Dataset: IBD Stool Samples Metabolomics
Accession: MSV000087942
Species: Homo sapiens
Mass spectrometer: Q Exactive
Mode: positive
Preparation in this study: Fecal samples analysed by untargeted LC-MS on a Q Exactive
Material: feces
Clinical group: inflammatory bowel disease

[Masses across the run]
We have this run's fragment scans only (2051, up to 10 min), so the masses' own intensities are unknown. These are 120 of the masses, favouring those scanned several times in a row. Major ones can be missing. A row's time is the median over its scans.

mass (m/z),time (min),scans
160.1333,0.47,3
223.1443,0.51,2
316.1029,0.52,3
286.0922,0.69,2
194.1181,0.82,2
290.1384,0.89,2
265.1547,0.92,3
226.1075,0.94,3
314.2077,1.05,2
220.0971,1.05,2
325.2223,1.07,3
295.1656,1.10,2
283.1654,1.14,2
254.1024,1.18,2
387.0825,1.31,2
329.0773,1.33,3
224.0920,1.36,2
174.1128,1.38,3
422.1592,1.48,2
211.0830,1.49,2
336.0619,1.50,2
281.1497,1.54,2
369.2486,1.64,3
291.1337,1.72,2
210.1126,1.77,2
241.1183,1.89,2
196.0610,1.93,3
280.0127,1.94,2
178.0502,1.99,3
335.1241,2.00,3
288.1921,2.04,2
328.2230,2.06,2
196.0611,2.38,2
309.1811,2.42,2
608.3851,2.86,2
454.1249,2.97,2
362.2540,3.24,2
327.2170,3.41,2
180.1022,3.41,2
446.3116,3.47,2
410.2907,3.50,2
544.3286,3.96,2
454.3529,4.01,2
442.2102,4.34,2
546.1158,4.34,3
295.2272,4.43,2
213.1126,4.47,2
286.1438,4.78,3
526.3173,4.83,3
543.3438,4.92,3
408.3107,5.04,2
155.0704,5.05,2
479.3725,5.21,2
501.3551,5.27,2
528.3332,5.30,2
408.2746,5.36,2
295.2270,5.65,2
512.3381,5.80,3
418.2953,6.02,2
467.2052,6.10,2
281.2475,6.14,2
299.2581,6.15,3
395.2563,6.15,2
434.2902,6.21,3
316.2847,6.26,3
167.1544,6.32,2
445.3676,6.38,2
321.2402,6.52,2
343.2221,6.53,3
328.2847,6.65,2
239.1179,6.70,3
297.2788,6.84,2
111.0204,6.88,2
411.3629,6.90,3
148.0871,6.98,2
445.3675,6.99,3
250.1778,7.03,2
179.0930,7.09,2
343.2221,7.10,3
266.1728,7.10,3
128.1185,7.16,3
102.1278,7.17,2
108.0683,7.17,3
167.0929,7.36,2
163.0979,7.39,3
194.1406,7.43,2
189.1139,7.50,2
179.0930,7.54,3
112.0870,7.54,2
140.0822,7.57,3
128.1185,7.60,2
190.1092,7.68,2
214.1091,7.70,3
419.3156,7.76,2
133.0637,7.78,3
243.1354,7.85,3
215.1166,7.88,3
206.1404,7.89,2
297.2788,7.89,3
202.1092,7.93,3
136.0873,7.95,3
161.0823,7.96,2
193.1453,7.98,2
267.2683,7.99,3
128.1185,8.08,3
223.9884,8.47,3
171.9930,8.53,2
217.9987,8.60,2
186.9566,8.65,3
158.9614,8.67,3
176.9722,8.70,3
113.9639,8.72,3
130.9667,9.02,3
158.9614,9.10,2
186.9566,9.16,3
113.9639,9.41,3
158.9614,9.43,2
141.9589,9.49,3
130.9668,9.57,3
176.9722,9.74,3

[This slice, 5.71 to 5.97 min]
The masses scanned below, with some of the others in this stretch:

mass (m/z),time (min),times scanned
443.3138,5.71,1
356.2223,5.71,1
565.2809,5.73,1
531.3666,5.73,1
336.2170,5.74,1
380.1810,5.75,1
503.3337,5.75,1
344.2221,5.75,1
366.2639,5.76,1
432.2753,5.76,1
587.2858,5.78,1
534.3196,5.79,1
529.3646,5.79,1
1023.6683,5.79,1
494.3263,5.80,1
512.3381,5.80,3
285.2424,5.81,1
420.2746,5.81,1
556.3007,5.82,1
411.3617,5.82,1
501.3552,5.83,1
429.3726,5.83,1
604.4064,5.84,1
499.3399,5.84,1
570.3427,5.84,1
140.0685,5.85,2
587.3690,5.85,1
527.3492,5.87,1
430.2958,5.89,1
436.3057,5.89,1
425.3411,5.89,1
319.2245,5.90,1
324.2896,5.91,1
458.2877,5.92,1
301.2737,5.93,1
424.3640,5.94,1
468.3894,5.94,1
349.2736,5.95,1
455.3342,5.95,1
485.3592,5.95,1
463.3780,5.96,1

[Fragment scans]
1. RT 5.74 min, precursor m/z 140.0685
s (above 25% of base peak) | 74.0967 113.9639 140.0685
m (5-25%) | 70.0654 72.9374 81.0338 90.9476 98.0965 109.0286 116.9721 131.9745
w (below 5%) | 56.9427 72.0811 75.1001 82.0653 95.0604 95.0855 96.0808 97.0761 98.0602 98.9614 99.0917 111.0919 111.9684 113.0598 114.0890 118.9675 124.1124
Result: Small ions: 98.0602 C5H8NO+, 95.0604 C5H7N2+, 72.0811 C4H10N+, 70.0654 C4H8N+. Commonly read as 70.0654 (proline immonium), though other structures fit. No formula scored well. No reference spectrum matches.

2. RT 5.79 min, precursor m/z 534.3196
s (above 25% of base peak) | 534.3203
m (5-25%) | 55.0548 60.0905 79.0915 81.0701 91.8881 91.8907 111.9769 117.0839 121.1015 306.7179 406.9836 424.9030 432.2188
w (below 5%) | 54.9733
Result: Ion formula C31H45NNaO5+; adduct and structure open. Another ion of the same compound would help confirm this.

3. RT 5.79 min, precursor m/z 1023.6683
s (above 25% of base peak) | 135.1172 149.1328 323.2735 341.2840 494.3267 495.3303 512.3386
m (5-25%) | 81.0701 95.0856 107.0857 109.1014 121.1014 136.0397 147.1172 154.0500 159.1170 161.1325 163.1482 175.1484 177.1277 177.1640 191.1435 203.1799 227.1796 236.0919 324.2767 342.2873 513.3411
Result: Ion formula C62H91N2O10+; adduct and structure open. Estimated probability 0.93. Class: Steroids and steroid derivatives.
Fragment ions: 81.0701: C6H9+; 95.0856: C7H11+; 107.0857: C8H11+; 109.1014: C8H13+; 121.1014: C9H13+; 135.1172: C10H15+; 136.0397: C7H6NO2+; 147.1172: C11H15+; 149.1328: C11H17+; 154.0500: C7H8NO3+; 159.1170: C12H15+; 161.1325: C12H17+; 163.1482: C12H19+; 175.1484: C13H19+; 177.1277: C12H17O+; 177.1640: C13H21+; 191.1435: C13H19O+; 203.1799: C15H23+; 227.1796: C17H23+; 236.0919: C12H14NO4+; 323.2735: C24H35+; 341.2840: C24H37O+; 494.3267: C31H44NO4+; 512.3386: C31H46NO5+

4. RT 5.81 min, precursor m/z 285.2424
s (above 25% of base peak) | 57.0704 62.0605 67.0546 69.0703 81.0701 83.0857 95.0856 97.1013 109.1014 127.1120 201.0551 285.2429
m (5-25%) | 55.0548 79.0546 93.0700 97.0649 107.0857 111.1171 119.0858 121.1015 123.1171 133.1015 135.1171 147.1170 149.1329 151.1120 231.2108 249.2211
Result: Ion formula C17H33O3+; adduct and structure open. Estimated probability 1.00.
Fragment ions: 55.0548: C4H7+; 57.0704: C4H9+; 67.0546: C5H7+; 69.0703: C5H9+; 79.0546: C6H7+; 81.0701: C6H9+; 83.0857: C6H11+; 93.0700: C7H9+; 95.0856: C7H11+; 97.0649: C6H9O+; 97.1013: C7H13+; 107.0857: C8H11+; 109.1014: C8H13+; 111.1171: C8H15+; 119.0858: C9H11+; 121.1015: C9H13+; 123.1171: C9H15+; 127.1120: C8H15O+; 133.1015: C10H13+; 135.1171: C10H15+; 147.1170: C11H15+; 149.1329: C11H17+; 151.1120: C10H15O+; 231.2108: C17H27+ loss of 3 H2O; 249.2211: C17H29O+ loss of 2 H2O; 285.2429: C17H33O3+ precursor

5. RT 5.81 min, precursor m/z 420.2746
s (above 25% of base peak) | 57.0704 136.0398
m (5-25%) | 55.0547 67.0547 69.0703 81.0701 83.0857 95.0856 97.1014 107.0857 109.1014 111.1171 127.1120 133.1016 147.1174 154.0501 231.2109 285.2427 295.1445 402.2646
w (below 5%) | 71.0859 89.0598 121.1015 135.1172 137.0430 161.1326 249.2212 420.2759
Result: Best ion formula, uncertain: C24H38NO5+. Estimated probability 0.87.
Fragment ions: 55.0547: C4H7+; 57.0704: C4H9+; 67.0547: C5H7+; 69.0703: C5H9+; 71.0859: C5H11+; 81.0701: C6H9+; 83.0857: C6H11+; 95.0856: C7H11+; 97.1014: C7H13+; 107.0857: C8H11+; 109.1014: C8H13+; 111.1171: C8H15+; 121.1015: C9H13+; 127.1120: C8H15O+; 133.1016: C10H13+; 135.1172: C10H15+; 136.0398: C7H6NO2+; 147.1174: C11H15+; 154.0501: C7H8NO3+; 231.2109: C17H27+; 249.2212: C17H29O+; 285.2427: C17H33O3+; 402.2646: C24H36NO4+ loss of H2O; 420.2759: C24H38NO5+ precursor

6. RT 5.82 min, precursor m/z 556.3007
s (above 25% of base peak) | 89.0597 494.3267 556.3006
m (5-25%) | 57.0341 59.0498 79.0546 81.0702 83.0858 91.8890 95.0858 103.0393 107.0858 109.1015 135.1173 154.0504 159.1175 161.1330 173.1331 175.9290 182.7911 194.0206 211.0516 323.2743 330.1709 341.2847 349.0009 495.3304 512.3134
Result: Small ions: 173.1331 C13H17+, 161.1330 C12H17+, 159.1175 C12H15+, 154.0504 C7H8NO3+, 135.1173 C10H15+, 109.1015 C8H13+, 107.0858 C8H11+, 103.0393 C4H7O3+, 95.0858 C7H11+, 89.0597 C4H9O2+, 83.0858 C6H11+, 81.0702 C6H9+, 79.0546 C6H7+, 59.0498 C3H7O+, 57.0341 C3H5O+. Commonly read as 89.0597 (polyethylene glycol unit), though other structures fit. No formula scored well. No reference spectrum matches.

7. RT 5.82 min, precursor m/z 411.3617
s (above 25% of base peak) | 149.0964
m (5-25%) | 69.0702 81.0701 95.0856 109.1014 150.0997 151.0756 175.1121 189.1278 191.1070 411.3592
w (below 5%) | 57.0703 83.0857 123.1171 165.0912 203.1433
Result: Tentatively CC(C)=CCCC(C)CCCC(C)=CCCC1(C)CCc2cc(C)c(C)c(C)c2O1 or a related isomer (C29H46O, [M+H]+). Estimated probability 0.50. Class: Prenol lipids.
Fragment ions: 69.0702: C5H9+; 81.0701: C6H9+; 95.0856: C7H11+; 109.1014: C8H13+; 123.1171: C9H15+; 149.0964: C10H13O+; 175.1121: C12H15O+; 189.1278: C13H17O+; 411.3592: C29H47O+ precursor
Possible structures (probability): CC(C)=CCCC(C)CCCC(C)=CCCC1(C)CCc2cc(C)c(C)c(C)c2O1 as [M+H]+ (9%); CC(C)=CCCC(C)CCCC(C)CCCC1(C)CCc2c(C)c(O)c(C)c(C)c2O1 as [M+H-H2O]+ (6%); CC(C)=CCCC(C)CCCC(C)=CCCC1(C)CCc2c(C)cc(C)c(C)c2O1 as [M+H]+ (in silico) (3%); something else (82%)

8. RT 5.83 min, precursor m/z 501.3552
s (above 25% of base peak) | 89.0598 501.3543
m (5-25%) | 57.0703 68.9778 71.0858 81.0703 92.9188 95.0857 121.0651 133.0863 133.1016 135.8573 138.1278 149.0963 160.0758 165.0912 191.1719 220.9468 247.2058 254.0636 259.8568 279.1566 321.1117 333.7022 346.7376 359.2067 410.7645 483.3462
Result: Likely formula C29H50O5 ([M+Na]+, ion C29H50NaO5+). Another ion of the same compound would help confirm this. Estimated probability 0.71.
Fragment ions: 57.0703: C4H9+; 71.0858: C5H11+; 81.0703: C6H9+; 95.0857: C7H11+; 121.0651: C8H9O+; 133.1016: C10H13+; 149.0963: C10H13O+; 165.0912: C10H13O2+; 247.2058: C17H27O+; 279.1566: C14H24NaO4+; 483.3462: C29H48NaO4+ loss of H2O; 501.3543: C29H50NaO5+ precursor

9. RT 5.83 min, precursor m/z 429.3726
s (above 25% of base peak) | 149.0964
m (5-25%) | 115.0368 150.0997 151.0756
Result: Ion formula C29H49O2+; adduct and structure open. This scan alone may not settle the call. Estimated probability 0.93.
Fragment ions: 149.0964: C10H13O+; 151.0756: C9H11O2+

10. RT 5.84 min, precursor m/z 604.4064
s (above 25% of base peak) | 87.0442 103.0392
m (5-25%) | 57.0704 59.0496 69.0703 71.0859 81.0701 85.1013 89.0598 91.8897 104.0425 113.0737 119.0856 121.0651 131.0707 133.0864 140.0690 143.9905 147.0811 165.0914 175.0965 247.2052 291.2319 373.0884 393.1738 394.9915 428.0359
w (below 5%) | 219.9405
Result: Likely formula C31H54O10 ([M+NH4]+, ion C31H58NO10+). Estimated probability 0.94. Class: Phenol ethers.
Fragment ions: 57.0704: C4H9+; 59.0496: C3H7O+; 69.0703: C5H9+; 71.0859: C5H11+; 81.0701: C6H9+; 85.1013: C6H13+; 87.0442: C4H7O2+; 89.0598: C4H9O2+; 103.0392: C4H7O3+; 119.0856: C9H11+; 121.0651: C8H9O+; 131.0707: C6H11O3+; 133.0864: C6H13O3+; 147.0811: C10H11O+; 165.0914: C10H13O2+; 175.0965: C8H15O4+; 247.2052: C17H27O+; 291.2319: C19H31O2+
Possible structures for C31H54O10 [M+NH4]+ (probability): CCCCCCCCCc1ccc(OCCOCCOCCOCCOCCOCCOCCOCC(=O)O)cc1 (50%); CCC(C)CCC(CC)c1ccc(OCCOCCOCCOCCOCCOCCOCCOCC(=O)O)cc1 (7%); something else (43%)

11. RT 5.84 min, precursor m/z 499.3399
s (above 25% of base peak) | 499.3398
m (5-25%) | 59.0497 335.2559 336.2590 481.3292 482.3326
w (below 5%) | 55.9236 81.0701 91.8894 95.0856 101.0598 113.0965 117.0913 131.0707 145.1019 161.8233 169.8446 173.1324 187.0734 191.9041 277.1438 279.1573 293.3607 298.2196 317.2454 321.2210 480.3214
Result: Likely formula C29H48O5 ([M+Na]+, ion C29H48NaO5+). Estimated probability 0.94. Class: Prenol lipids.
Fragment ions: 59.0497: C3H7O+; 81.0701: C6H9+; 95.0856: C7H11+; 101.0598: C5H9O2+; 113.0965: C7H13O+; 117.0913: C6H13O2+; 131.0707: C6H11O3+; 145.1019: C11H13+; 173.1324: C13H17+; 187.0734: C10H12NaO2+; 277.1438: C16H21O4+; 279.1573: C14H24NaO4+; 317.2454: C19H34NaO2+; 335.2559: C19H36NaO3+; 481.3292: C29H46NaO4+ loss of H2O; 499.3398: C29H48NaO5+ precursor
Possible structures for C29H48O5 [M+Na]+ (probability): CC1=C(C)C(=O)C(CCC(C)(O)CCCC(C)CCCC(C)CCCC(C)C(=O)O)=C(C)C1=O (20%); Cc1c(C)c2c(c(C)c1O)CCC(C)(CCCC(C)CCCC(C)(O)CCCC(C)C(=O)O)O2 (in silico) (14%); something else (66%)

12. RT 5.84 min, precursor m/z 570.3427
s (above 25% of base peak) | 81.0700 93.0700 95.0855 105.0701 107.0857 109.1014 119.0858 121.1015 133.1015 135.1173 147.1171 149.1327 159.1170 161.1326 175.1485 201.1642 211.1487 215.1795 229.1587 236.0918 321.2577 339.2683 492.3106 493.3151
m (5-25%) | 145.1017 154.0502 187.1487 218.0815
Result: Likely formula C33H47NO7 ([M+H]+, ion C33H48NO7+). Estimated probability 0.77. Class: Steroids and steroid derivatives.
Fragment ions: 81.0700: C6H9+; 93.0700: C7H9+; 95.0855: C7H11+; 105.0701: C8H9+; 107.0857: C8H11+; 109.1014: C8H13+; 119.0858: C9H11+; 121.1015: C9H13+; 133.1015: C10H13+; 135.1173: C10H15+; 145.1017: C11H13+; 147.1171: C11H15+; 149.1327: C11H17+; 154.0502: C7H8NO3+; 159.1170: C12H15+; 161.1326: C12H17+; 175.1485: C13H19+; 187.1487: C14H19+; 201.1642: C15H21+; 211.1487: C16H19+; 215.1795: C16H23+; 218.0815: C12H12NO3+; 229.1587: C16H21O+; 236.0918: C12H14NO4+; 321.2577: C24H33+; 339.2683: C24H35O+; 492.3106: C31H42NO4+ loss of C2H6O3

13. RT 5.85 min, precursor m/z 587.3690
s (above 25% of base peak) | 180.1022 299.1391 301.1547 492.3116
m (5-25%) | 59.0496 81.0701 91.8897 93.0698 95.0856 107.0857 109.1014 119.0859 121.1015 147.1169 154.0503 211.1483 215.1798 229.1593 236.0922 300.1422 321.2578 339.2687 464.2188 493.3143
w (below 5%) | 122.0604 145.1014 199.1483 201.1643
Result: Appears at about the same time as scan 12, and the two masses fit one molecule, C33H47NO7, as [M+H]+ there and [M+NH4]+ here. That would make the ion C33H51N2O7+.
Fragment ions: 59.0496: C3H7O+; 81.0701: C6H9+; 93.0698: C7H9+; 95.0856: C7H11+; 107.0857: C8H11+; 109.1014: C8H13+; 119.0859: C9H11+; 121.1015: C9H13+; 122.0604: C7H8NO+; 145.1014: C11H13+; 147.1169: C11H15+; 154.0503: C7H8NO3+; 180.1022: C10H14NO2+; 199.1483: C15H19+; 201.1643: C15H21+; 211.1483: C16H19+; 215.1798: C16H23+; 229.1593: C16H21O+; 236.0922: C12H14NO4+; 299.1391: C17H19N2O3+; 301.1547: C17H21N2O3+; 321.2578: C24H33+; 339.2687: C24H35O+; 492.3116: C31H42NO4+

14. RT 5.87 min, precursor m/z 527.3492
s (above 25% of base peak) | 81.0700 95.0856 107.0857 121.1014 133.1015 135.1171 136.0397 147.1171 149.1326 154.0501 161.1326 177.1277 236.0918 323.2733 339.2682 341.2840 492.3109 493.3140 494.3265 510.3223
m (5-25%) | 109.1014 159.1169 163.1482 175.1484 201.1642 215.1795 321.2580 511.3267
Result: Mass differences fit NH3 to 510.3223. Ranked ion formulas (unconfirmed): C31H47N2O5+ 0.51. If C31H47N2O5+: fragments: 510.3223 C31H44NO5+, 492.3109 C31H42NO4+, 341.2840 C24H37O+, 339.2682 C24H35O+, 323.2733 C24H35+, 321.2580 C24H33+, 236.0918 C12H14NO4+, 215.1795 C16H23+, 201.1642 C15H21+, 177.1277 C12H17O+, 175.1484 C13H19+, 163.1482 C12H19+, 161.1326 C12H17+, 159.1169 C12H15+, 154.0501 C7H8NO3+, 149.1326 C11H17+, 147.1171 C11H15+, 136.0397 C7H6NO2+, 135.1171 C10H15+, 133.1015 C10H13+, 121.1014 C9H13+, 109.1014 C8H13+, 107.0857 C8H11+, 95.0856 C7H11+, 81.0700 C6H9+. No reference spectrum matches.

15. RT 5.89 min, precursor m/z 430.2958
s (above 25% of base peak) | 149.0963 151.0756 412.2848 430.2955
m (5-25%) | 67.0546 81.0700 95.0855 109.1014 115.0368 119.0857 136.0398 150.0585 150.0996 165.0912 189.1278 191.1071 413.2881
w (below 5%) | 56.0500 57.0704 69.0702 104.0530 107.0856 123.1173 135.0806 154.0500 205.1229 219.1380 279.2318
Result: Ion formula C26H40NO4+; adduct and structure open. Estimated probability 0.91.
Fragment ions: 56.0500: C3H6N+; 57.0704: C4H9+; 67.0546: C5H7+; 69.0702: C5H9+; 81.0700: C6H9+; 95.0855: C7H11+; 107.0856: C8H11+; 109.1014: C8H13+; 119.0857: C9H11+; 123.1173: C9H15+; 135.0806: C9H11O+; 136.0398: C7H6NO2+; 149.0963: C10H13O+; 151.0756: C9H11O2+; 154.0500: C7H8NO3+; 165.0912: C10H13O2+; 189.1278: C13H17O+; 191.1071: C12H15O2+; 279.2318: C18H31O2+; 412.2848: C26H38NO3+ loss of H2O; 430.2955: C26H40NO4+ precursor

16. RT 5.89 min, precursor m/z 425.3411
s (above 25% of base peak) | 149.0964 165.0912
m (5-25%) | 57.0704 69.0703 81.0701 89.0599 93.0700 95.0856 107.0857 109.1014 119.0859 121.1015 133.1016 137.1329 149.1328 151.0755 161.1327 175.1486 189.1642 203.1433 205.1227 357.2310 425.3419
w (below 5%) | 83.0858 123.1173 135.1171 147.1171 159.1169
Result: Likely formula C29H44O2 ([M+H]+, ion C29H45O2+). Estimated probability 0.82. Class: Prenol lipids.
Fragment ions: 57.0704: C4H9+; 69.0703: C5H9+; 81.0701: C6H9+; 83.0858: C6H11+; 93.0700: C7H9+; 95.0856: C7H11+; 107.0857: C8H11+; 109.1014: C8H13+; 119.0859: C9H11+; 121.1015: C9H13+; 123.1173: C9H15+; 133.1016: C10H13+; 135.1171: C10H15+; 137.1329: C10H17+; 147.1171: C11H15+; 149.0964: C10H13O+; 149.1328: C11H17+; 151.0755: C9H11O2+; 159.1169: C12H15+; 161.1327: C12H17+; 165.0912: C10H13O2+; 175.1486: C13H19+; 189.1642: C14H21+; 203.1433: C14H19O+; 205.1227: C13H17O2+; 425.3419: C29H45O2+ precursor
Possible structures (probability): alpha-Tocotrienol, CC(C)=CCCC(C)=CCCC(C)=CCCC1(C)CCc2c(C)c(O)c(C)c(C)c2O1 as [M+H]+ (50%); C=C(CCC=C(C)CCC=C(C)CCC=C(C)C)CCc1c(C)c(O)c(C)c(C)c1O as [M+H]+ (7%); CC(C)=CCCC(C)=CCCC(C)=CCCC(C)(O)CCc1c(C)c(O)c(C)c(C)c1O as [M+H-H2O]+ (5%); C=CC(=C(C)CCC=C(C)CCCC(C)C)C1(C)CCc2c(C)c(O)c(C)c(C)c2O1 as [M+H]+ (4%); CC(C)=CCCC(C)=CCCC(C)=CCCC(C)(O)CCc1c(C)c(C)c(O)c(O)c1C as [M+H-H2O]+ (4%); something else (30%)

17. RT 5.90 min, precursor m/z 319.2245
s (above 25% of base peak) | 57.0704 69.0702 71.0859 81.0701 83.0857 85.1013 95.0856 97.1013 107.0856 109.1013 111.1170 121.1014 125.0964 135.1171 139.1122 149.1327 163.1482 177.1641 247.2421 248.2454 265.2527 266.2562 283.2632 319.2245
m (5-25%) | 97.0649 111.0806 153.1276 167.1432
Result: Best ion formula, uncertain: C18H32NaO3+. Estimated probability 0.50.
Fragment ions: 57.0704: C4H9+; 69.0702: C5H9+; 71.0859: C5H11+; 81.0701: C6H9+; 83.0857: C6H11+; 85.1013: C6H13+; 95.0856: C7H11+; 97.0649: C6H9O+; 97.1013: C7H13+; 107.0856: C8H11+; 109.1013: C8H13+; 111.0806: C7H11O+; 111.1170: C8H15+; 121.1014: C9H13+; 125.0964: C8H13O+; 135.1171: C10H15+; 139.1122: C9H15O+; 149.1327: C11H17+; 153.1276: C10H17O+; 163.1482: C12H19+; 167.1432: C11H19O+; 177.1641: C13H21+; 319.2245: C18H32NaO3+ precursor

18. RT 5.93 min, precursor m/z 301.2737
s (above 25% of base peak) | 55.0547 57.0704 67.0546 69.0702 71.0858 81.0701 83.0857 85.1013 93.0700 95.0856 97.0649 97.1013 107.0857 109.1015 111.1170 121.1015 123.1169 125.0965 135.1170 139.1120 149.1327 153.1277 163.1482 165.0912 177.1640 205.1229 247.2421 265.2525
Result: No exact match. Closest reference: 16-hydroxypalmitic acid, O=C(O)CCCCCCCCCCCCCCCO ([M+H]+ 273.2424), shifted by +28.0313 (+C2H4). 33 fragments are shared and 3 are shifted. Ion C18H37O3+, neutral C18H36O3. Reads as C2H4 more (chain two carbons longer, or two methyls). The link is tentative.
Fragment ions: 55.0547: C4H7+; 57.0704: C4H9+; 67.0546: C5H7+; 69.0702: C5H9+; 71.0858: C5H11+; 81.0701: C6H9+; 83.0857: C6H11+; 85.1013: C6H13+; 93.0700: C7H9+; 95.0856: C7H11+; 97.0649: C6H9O+; 97.1013: C7H13+; 107.0857: C8H11+; 109.1015: C8H13+; 111.1170: C8H15+; 121.1015: C9H13+; 123.1169: C9H15+; 125.0965: C8H13O+; 135.1170: C10H15+; 139.1120: C9H15O+; 149.1327: C11H17+; 153.1277: C10H17O+; 163.1482: C12H19+; 247.2421: C18H31+ loss of 3 H2O; 265.2525: C18H33O+ loss of 2 H2O

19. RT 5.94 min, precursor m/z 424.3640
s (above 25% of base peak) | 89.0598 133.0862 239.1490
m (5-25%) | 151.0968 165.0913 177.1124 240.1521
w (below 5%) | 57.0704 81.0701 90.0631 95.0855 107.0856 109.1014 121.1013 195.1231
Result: [M+NH4]+ of C22H46O6; probably Laureth-5, CCCCCCCCCCCCOCCOCCOCCOCCOCCO or a near isomer. Estimated probability 0.76. Class: Organooxygen compounds.
Fragment ions: 81.0701: C6H9+; 95.0855: C7H11+; 109.1014: C8H13+; 151.0968: C6H15O4+; 165.0913: C10H13O2+; 195.1231: C8H19O5+; 239.1490: C10H23O6+

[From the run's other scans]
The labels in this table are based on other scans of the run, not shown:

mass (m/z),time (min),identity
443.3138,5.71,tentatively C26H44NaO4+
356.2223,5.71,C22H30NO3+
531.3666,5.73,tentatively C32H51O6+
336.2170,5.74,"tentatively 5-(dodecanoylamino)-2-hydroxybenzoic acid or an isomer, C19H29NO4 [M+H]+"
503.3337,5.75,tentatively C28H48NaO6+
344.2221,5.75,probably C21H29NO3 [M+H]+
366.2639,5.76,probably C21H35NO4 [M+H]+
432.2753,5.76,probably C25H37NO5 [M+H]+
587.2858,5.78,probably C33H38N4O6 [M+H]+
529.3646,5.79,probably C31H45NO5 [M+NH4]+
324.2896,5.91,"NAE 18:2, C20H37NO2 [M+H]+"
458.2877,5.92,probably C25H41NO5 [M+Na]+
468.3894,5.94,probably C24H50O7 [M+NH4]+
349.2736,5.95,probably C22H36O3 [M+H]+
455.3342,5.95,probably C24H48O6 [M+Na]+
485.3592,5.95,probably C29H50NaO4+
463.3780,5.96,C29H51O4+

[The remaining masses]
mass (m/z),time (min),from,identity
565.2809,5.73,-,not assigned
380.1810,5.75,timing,probably [M+2Na-H]+ of the molecule that gives 336.2170 (tentatively 5-(dodecanoylamino)-2-hydroxybenzoic acid or an isomer)
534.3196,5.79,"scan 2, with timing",probably [M+Na]+ of the molecule that gives 529.3646 (C31H45NO5)
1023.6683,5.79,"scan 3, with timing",probably [2M+H]+ of the molecule that gives 529.3646 (C31H45NO5)
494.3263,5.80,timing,probably [M+H-H2O]+ of the molecule that gives 529.3646 (C31H45NO5)
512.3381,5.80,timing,probably [M+H]+ of the molecule that gives 529.3646 (C31H45NO5)
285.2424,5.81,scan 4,C17H33O3+
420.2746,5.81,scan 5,tentatively C24H38NO5+
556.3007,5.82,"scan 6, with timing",probably [M+2Na-H]+ of the molecule that gives 529.3646 (C31H45NO5)
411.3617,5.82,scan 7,"tentatively CC(C)=CCCC(C)CCCC(C)=CCCC1(C)CCc2cc(C)c(C)c(C)c2O1 or an isomer, C29H46O [M+H]+"
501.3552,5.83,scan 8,probably C29H50O5 [M+Na]+
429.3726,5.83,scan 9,probably C29H49O2+
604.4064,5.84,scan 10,probably C31H54O10 [M+NH4]+
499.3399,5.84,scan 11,probably C29H48O5 [M+Na]+
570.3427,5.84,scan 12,probably C33H47NO7 [M+H]+
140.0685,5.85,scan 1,not assigned
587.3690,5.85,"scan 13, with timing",probably [M+NH4]+ of the molecule that gives 570.3427 (C33H47NO7)
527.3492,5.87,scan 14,not assigned
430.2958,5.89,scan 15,C26H40NO4+
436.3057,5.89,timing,probably [M+H]+ of the molecule that gives 458.2877 (C25H41NO5)
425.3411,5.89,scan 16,probably C29H44O2 [M+H]+
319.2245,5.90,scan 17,tentatively C18H32NaO3+
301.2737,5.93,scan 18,probably C18H36O3 [M+H]+
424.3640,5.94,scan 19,"likely Laureth-5 or an isomer, C22H46O6 [M+NH4]+, usually a lab contaminant"

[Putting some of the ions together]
- At 5.74 min, 2 masses probably come from one molecule, tentatively 5-(dodecanoylamino)-2-hydroxybenzoic acid or an isomer (C19H29NO4): 336.2170 [M+H]+ and 380.1810 [M+2Na-H]+.
- At 5.79 min, 6 masses probably come from one molecule, C31H45NO5: 529.3646 [M+NH4]+, 512.3381 [M+H]+, 534.3196 [M+Na]+, 494.3263 [M+H-H2O]+, 556.3007 [M+2Na-H]+ and 1023.6683 [2M+H]+.
- At 5.84 min, 2 masses probably come from one molecule, C33H47NO7: 570.3427 [M+H]+ and 587.3690 [M+NH4]+.
- At 5.92 min, 2 masses probably come from one molecule, C25H41NO5: 458.2877 [M+Na]+ and 436.3057 [M+H]+.